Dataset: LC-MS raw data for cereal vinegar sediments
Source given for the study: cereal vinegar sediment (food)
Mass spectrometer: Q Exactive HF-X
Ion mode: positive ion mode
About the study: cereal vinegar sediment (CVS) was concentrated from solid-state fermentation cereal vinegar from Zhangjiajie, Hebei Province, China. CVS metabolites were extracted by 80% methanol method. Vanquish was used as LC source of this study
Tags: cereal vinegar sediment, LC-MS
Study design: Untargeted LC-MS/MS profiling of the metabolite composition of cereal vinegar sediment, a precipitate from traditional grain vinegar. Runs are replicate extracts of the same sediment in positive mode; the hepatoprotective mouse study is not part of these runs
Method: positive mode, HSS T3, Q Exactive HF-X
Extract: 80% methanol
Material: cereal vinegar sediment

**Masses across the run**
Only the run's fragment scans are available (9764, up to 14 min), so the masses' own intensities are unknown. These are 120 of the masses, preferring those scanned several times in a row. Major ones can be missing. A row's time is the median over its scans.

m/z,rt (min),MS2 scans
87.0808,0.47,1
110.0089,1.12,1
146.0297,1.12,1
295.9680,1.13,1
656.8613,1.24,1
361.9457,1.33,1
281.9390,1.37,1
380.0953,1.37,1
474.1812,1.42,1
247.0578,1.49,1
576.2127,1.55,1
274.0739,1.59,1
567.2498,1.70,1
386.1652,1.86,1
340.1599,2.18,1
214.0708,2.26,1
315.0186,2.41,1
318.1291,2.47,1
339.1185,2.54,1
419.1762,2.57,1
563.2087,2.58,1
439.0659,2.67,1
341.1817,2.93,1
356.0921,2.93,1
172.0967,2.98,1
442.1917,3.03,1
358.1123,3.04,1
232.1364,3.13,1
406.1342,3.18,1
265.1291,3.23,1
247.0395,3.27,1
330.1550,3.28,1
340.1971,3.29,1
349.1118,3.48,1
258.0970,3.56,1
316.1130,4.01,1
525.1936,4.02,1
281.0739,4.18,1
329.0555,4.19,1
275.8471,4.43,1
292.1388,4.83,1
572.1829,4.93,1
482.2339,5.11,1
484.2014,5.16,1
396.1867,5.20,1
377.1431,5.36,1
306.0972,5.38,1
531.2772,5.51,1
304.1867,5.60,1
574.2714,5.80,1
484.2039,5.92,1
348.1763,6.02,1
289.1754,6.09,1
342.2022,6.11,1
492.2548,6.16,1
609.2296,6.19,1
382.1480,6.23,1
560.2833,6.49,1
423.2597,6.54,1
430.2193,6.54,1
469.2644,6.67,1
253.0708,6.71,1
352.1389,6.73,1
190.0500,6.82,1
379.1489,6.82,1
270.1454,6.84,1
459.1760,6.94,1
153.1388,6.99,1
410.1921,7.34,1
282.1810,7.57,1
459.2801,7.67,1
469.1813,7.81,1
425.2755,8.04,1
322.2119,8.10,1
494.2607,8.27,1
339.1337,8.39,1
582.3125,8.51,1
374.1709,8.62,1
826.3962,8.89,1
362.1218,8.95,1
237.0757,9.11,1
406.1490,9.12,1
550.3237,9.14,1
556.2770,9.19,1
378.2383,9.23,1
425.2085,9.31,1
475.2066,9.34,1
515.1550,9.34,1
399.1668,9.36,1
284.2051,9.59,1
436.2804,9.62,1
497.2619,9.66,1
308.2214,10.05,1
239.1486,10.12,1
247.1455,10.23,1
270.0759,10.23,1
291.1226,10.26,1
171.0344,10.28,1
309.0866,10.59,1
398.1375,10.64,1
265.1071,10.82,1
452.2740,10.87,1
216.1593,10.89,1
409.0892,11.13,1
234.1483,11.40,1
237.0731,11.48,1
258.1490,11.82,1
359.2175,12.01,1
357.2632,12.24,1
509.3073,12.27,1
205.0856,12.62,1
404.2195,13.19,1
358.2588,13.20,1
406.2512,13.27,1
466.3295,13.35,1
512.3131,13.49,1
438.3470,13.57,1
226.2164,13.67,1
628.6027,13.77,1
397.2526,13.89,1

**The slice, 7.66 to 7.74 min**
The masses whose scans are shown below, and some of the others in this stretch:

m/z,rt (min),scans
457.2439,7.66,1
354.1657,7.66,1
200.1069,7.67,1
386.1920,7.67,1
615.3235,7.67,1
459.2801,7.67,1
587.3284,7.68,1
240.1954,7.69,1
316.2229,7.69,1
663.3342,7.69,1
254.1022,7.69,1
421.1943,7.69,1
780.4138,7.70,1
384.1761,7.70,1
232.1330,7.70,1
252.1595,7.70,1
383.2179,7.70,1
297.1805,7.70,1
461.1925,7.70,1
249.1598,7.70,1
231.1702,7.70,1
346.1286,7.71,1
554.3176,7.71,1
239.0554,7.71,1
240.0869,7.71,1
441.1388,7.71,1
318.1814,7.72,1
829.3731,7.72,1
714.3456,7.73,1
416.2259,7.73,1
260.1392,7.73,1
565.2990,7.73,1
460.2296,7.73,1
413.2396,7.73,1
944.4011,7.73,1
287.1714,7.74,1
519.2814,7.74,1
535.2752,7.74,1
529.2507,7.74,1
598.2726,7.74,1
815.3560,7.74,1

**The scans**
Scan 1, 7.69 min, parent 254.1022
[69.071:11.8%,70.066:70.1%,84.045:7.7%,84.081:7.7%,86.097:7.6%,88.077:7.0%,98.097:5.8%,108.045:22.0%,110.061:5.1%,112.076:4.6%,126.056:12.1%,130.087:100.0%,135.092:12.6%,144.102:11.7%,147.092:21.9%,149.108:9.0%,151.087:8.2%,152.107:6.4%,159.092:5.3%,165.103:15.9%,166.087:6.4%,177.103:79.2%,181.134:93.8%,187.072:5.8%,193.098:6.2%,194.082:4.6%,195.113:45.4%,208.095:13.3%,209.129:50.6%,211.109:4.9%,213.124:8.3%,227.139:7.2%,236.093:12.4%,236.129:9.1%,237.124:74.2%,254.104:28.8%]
Ion formula C12H16NO5+; adduct and structure open. A better scan would help confirm this. Much of the strong signal is not assigned to this ion.

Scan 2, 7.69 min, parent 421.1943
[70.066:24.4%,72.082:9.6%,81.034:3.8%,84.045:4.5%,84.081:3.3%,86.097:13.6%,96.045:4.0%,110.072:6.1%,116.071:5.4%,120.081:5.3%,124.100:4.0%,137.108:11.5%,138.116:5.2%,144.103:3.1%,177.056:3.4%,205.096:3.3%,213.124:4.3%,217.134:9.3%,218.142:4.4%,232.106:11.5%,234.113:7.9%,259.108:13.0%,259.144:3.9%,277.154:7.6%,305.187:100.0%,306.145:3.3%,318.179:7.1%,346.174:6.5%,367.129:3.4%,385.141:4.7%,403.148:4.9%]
Best ion formula, uncertain: C19H30N2NaO7+. Another ion of the same compound would help confirm this.
Peaks: 70.066: C4H8N+; 72.082: C4H10N+; 84.045: C4H6NO+; 86.097: C5H12N+; 96.045: C5H6NO+; 116.071: C5H10NO2+; 120.081: C8H10N+; 137.108: C8H13N2+; 213.124: C10H17N2O3+; 217.134: C13H17N2O+; 234.113: C13H16NO3+; 277.154: C13H22N2NaO3+; 305.187: C17H25N2O3+

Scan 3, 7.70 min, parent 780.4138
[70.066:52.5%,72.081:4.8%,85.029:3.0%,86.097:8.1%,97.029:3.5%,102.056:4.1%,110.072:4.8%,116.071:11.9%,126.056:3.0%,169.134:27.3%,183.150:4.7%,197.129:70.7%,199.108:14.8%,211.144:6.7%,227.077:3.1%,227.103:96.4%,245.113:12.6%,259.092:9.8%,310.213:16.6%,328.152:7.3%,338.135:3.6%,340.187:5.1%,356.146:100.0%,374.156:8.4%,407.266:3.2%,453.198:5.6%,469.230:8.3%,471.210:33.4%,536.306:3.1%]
Likely formula C36H57N7O12 ([M+H]+, ion C36H58N7O12+). Class: Polypeptides.
Peaks: 70.066: C4H8N+; 72.081: C4H10N+; 86.097: C5H12N+; 102.056: C4H8NO2+; 110.072: C5H8N3+; 116.071: C5H10NO2+; 169.134: C9H17N2O+; 183.150: C10H19N2O+; 197.129: C10H17N2O2+; 199.108: C9H15N2O3+; 211.144: C11H19N2O2+; 227.103: C10H15N2O4+; 245.113: C8H15N5O4+•; 310.213: C16H28N3O3+; 328.152: C14H22N3O6+; 453.198: C19H33O12+; 471.210: C20H31N4O9+

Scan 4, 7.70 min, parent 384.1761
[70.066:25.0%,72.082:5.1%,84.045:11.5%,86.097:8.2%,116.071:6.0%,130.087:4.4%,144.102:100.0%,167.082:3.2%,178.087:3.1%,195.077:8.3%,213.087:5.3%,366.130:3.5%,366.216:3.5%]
Best ion formula, uncertain: C17H26N3O7+.
Peaks: 70.066: C4H8N+; 72.082: C4H10N+; 84.045: C4H6NO+; 86.097: C5H12N+; 116.071: C5H10NO2+; 130.087: C6H12NO2+; 144.102: C7H14NO2+; 195.077: C9H11N2O3+; 213.087: C9H13N2O4+

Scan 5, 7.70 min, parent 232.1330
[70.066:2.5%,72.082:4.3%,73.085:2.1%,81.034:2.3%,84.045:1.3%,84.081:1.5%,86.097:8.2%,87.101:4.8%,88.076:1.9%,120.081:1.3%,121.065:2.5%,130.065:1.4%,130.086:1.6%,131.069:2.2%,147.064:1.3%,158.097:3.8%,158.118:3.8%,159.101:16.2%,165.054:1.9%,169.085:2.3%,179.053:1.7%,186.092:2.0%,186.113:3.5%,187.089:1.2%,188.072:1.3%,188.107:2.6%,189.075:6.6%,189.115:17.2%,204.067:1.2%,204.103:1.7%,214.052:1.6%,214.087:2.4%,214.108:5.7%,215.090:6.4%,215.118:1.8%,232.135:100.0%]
Ion formula C14H18NO2+; adduct and structure open.

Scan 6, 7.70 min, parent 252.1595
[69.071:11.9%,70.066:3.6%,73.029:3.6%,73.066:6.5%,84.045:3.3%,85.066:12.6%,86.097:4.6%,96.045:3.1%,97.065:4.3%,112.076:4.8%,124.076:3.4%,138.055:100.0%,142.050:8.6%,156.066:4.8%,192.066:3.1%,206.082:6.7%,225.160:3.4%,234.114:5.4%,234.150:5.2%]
Likely formula C14H21NO3 ([M+H]+, ion C14H22NO3+).
Peaks: 69.071: C5H9+; 73.066: C4H9O+; 85.066: C5H9O+; 86.097: C5H12N+; 97.065: C6H9O+; 112.076: C6H10NO+; 138.055: C7H8NO2+; 142.050: C6H8NO3+; 156.066: C7H10NO3+; 234.150: C14H20NO2+

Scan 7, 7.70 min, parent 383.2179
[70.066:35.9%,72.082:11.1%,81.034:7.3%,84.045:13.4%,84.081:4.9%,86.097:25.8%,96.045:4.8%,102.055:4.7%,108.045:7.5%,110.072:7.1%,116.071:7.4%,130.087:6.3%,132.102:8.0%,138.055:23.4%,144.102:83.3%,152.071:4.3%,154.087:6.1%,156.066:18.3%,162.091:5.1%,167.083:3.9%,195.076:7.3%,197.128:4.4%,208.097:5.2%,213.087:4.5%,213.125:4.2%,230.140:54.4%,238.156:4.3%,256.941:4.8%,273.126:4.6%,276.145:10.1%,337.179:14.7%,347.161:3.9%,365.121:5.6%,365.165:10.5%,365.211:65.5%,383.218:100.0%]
Best ion formula, uncertain: C19H31N2O6+.
Peaks: 70.066: C4H8N+; 72.082: C4H10N+; 81.034: C5H5O+; 84.045: C4H6NO+; 84.081: C5H10N+; 86.097: C5H12N+; 96.045: C5H6NO+; 102.055: C4H8NO2+; 108.045: C6H6NO+; 116.071: C5H10NO2+; 130.087: C6H12NO2+; 132.102: C6H14NO2+; 138.055: C7H8NO2+; 144.102: C7H14NO2+; 152.071: C8H10NO2+; 154.087: C8H12NO2+; 156.066: C7H10NO3+; 162.091: C10H12NO+; 167.083: C8H11N2O2+; 195.076: C9H11N2O3+; 197.128: C10H17N2O2+; 208.097: C11H14NO3+; 213.087: C9H13N2O4+; 213.125: C10H17N2O3+; 230.140: C11H20NO4+; 276.145: C12H22NO6+; 383.218: precursor

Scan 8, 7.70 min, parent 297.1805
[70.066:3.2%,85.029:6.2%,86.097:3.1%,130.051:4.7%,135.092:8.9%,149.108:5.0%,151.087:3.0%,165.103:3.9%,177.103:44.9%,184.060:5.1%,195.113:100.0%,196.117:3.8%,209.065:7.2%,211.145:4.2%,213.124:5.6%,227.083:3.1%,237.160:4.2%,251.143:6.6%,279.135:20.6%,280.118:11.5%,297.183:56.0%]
Best ion formula, uncertain: C15H25N2O4+. Another ion of the same compound would help confirm this.
Peaks: 85.029: C4H5O2+; 130.051: C5H8NO3+; 135.092: C8H11N2+; 149.108: C9H13N2+; 177.103: C10H13N2O+; 195.113: C10H15N2O2+; 211.145: C11H19N2O2+; 213.124: C10H17N2O3+; 237.160: C13H21N2O2+; 297.183: precursor

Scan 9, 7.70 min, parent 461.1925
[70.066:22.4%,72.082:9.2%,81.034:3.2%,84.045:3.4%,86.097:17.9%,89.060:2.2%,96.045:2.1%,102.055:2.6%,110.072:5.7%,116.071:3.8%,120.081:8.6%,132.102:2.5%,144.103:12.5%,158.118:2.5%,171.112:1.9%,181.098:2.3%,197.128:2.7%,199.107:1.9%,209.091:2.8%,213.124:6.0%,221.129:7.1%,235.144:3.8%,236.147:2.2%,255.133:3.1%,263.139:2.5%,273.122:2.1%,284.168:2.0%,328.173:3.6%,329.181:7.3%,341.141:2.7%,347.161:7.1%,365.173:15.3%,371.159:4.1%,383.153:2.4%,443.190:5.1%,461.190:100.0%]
Small ions: 144.103 C7H14NO2+, 132.102 C6H14NO2+, 120.081 C8H10N+, 116.071 C5H10NO2+, 110.072 C5H8N3+, 102.055 C4H8NO2+, 96.045 C5H6NO+, 89.060 C4H9O2+, 86.097 C5H12N+, 84.045 C4H6NO+, 81.034 C5H5O+, 72.082 C4H10N+, 70.066 C4H8N+. Formula: undetermined. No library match.

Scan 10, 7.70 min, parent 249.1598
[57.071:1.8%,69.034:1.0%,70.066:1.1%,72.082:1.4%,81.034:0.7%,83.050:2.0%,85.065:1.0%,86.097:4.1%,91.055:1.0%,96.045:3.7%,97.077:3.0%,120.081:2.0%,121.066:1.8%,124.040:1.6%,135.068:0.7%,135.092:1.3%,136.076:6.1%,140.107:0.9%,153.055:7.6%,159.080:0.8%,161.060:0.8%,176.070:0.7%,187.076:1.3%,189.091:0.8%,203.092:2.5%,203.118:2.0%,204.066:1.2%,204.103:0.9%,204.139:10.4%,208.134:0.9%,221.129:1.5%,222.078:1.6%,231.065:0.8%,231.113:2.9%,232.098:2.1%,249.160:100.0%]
Ion formula C14H21N2O2+; adduct and structure open. Another ion of the same compound would help confirm this.
Peaks: 57.071: C4H9+; 69.034: C4H5O+; 70.066: C4H8N+; 72.082: C4H10N+; 81.034: C5H5O+; 83.050: C5H7O+; 85.065: C5H9O+; 86.097: C5H12N+; 91.055: C7H7+; 96.045: C5H6NO+; 97.077: C5H9N2+; 120.081: C8H10N+; 121.066: C8H9O+; 124.040: C6H6NO2+; 135.092: C8H11N2+; 136.076: C8H10NO+; 140.107: C8H14NO+; 159.080: C11H11O+; 161.060: C10H9O2+; 189.091: C12H13O2+; 203.118: C12H15N2O+; 204.103: C12H14NO2+; 204.139: C13H18NO+; 208.134: C12H18NO2+; 221.129: C12H17N2O2+; 249.160: precursor

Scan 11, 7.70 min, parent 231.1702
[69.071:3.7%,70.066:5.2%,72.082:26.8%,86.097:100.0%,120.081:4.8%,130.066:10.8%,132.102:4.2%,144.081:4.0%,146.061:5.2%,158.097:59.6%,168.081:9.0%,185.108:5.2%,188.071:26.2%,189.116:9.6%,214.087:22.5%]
Likely formula C11H22N2O3 ([M+H]+, ion C11H23N2O3+). Class: Carboxylic acids and derivatives.
Peaks: 70.066: C4H8N+; 72.082: C4H10N+; 86.097: C5H12N+; 120.081: C8H10N+; 132.102: C6H14NO2+
Ranked candidates for C11H22N2O3 [M+H]+: Valylleucine, CC(C)CC(NC(=O)C(N)C(C)C)C(=O)O (20%); ValylIsoleucine, CCC(C)C(NC(=O)C(N)C(C)C)C(=O)O (8%); 2-(5-aminopentanoylamino)-4-methylpentanoic acid, CC(C)CC(NC(=O)CCCCN)C(=O)O (5%); none of these (67%)

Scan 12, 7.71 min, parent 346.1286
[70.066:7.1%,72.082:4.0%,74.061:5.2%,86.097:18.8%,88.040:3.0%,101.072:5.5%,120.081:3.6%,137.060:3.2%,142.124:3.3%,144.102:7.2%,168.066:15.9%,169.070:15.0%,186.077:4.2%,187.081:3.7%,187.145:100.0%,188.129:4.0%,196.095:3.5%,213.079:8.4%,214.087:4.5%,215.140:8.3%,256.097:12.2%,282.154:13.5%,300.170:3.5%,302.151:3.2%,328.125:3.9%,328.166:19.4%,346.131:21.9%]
Small ions: 168.066 C8H10NO3+, 144.102 C7H14NO2+, 101.072 C4H9N2O+, 86.097 C5H12N+, 74.061 C3H8NO+, 70.066 C4H8N+. Formula: undetermined. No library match.

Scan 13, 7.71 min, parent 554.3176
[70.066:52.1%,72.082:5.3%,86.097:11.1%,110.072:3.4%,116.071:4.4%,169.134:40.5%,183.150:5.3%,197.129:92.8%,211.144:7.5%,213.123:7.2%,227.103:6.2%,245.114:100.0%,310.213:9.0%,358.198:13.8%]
Likely formula C26H43N5O8 ([M+H]+, ion C26H44N5O8+). Class: Polypeptides.
Peaks: 70.066: C4H8N+; 72.082: C4H10N+; 86.097: C5H12N+; 116.071: C5H10NO2+; 169.134: C9H17N2O+; 183.150: C10H19N2O+; 197.129: C10H17N2O2+; 211.144: C11H19N2O2+; 227.103: C10H15N2O4+; 245.114: C10H17N2O5+; 358.198: C16H28N3O6+

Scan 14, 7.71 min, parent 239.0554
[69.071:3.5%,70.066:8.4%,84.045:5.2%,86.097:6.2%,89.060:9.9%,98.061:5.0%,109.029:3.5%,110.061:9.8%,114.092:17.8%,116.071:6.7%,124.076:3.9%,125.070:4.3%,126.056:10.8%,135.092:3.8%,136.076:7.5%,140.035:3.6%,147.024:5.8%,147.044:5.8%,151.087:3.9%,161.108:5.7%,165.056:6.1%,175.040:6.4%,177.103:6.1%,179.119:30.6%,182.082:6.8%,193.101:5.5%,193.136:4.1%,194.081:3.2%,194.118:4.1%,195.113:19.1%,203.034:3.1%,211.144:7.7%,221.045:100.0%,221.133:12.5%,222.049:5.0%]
Likely formula C11H10O6 ([M+H]+, ion C11H11O6+).
Peaks: 147.044: C9H7O2+; 165.056: C9H9O3+; 175.040: C10H7O3+; 221.045: C11H9O5+

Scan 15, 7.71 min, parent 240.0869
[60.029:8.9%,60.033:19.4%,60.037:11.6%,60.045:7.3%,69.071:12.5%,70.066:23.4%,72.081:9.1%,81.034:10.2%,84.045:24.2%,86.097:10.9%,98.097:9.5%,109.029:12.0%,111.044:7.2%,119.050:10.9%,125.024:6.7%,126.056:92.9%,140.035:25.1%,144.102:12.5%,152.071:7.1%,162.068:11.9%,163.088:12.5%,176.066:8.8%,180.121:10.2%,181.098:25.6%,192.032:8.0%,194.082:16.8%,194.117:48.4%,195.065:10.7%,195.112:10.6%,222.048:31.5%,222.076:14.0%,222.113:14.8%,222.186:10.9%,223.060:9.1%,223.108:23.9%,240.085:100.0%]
Best ion formula, uncertain: C11H14NO5+.

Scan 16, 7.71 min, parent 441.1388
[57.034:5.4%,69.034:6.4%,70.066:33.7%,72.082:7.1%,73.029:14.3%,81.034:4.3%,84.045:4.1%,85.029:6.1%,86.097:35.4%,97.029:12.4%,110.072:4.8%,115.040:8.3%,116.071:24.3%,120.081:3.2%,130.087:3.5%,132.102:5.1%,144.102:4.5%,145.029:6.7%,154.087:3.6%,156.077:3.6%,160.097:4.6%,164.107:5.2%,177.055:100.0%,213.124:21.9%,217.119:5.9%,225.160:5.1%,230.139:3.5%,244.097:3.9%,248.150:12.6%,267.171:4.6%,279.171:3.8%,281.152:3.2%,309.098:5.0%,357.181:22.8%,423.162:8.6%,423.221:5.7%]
Small ions: 164.107 C10H14NO+, 132.102 C6H14NO2+, 116.071 C5H10NO2+, 115.040 C5H7O3+, 97.029 C5H5O2+, 86.097 C5H12N+, 85.029 C4H5O2+, 73.029 C3H5O2+, 70.066 C4H8N+, 69.034 C4H5O+, 57.034 C3H5O+. Formula candidates: C17H27N2NaO8P+, score 0.16. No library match.

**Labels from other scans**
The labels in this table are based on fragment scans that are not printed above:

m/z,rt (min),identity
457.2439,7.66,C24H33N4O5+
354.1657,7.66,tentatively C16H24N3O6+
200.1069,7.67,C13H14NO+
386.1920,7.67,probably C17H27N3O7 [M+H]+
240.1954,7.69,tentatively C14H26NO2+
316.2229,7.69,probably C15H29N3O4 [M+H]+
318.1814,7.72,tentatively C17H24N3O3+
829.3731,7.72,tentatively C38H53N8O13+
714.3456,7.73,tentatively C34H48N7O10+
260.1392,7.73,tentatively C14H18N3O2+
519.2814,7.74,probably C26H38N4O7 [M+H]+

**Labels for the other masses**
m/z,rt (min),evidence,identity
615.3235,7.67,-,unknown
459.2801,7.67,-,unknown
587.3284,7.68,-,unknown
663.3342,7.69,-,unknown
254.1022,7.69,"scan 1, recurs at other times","probably C12H16NO5+ (the spectrum may be mixed) (perhaps background, or a peak's tail)"
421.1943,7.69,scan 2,tentatively C19H30N2NaO7+
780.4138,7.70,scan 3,probably C36H57N7O12 [M+H]+
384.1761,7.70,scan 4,tentatively C17H26N3O7+
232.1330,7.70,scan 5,probably C14H18NO2+
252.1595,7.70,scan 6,probably C14H21NO3 [M+H]+
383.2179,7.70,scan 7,tentatively C19H31N2O6+
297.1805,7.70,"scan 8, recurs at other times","tentatively C15H25N2O4+ (perhaps background, or a peak's tail)"
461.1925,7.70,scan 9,unknown
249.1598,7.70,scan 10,probably C14H21N2O2+
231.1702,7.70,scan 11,probably C11H22N2O3 [M+H]+
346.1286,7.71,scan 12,unknown
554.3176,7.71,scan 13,probably C26H43N5O8 [M+H]+
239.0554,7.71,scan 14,probably C11H10O6 [M+H]+
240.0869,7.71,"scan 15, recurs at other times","tentatively C11H14NO5+ (perhaps background, or a peak's tail)"
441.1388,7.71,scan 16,unknown
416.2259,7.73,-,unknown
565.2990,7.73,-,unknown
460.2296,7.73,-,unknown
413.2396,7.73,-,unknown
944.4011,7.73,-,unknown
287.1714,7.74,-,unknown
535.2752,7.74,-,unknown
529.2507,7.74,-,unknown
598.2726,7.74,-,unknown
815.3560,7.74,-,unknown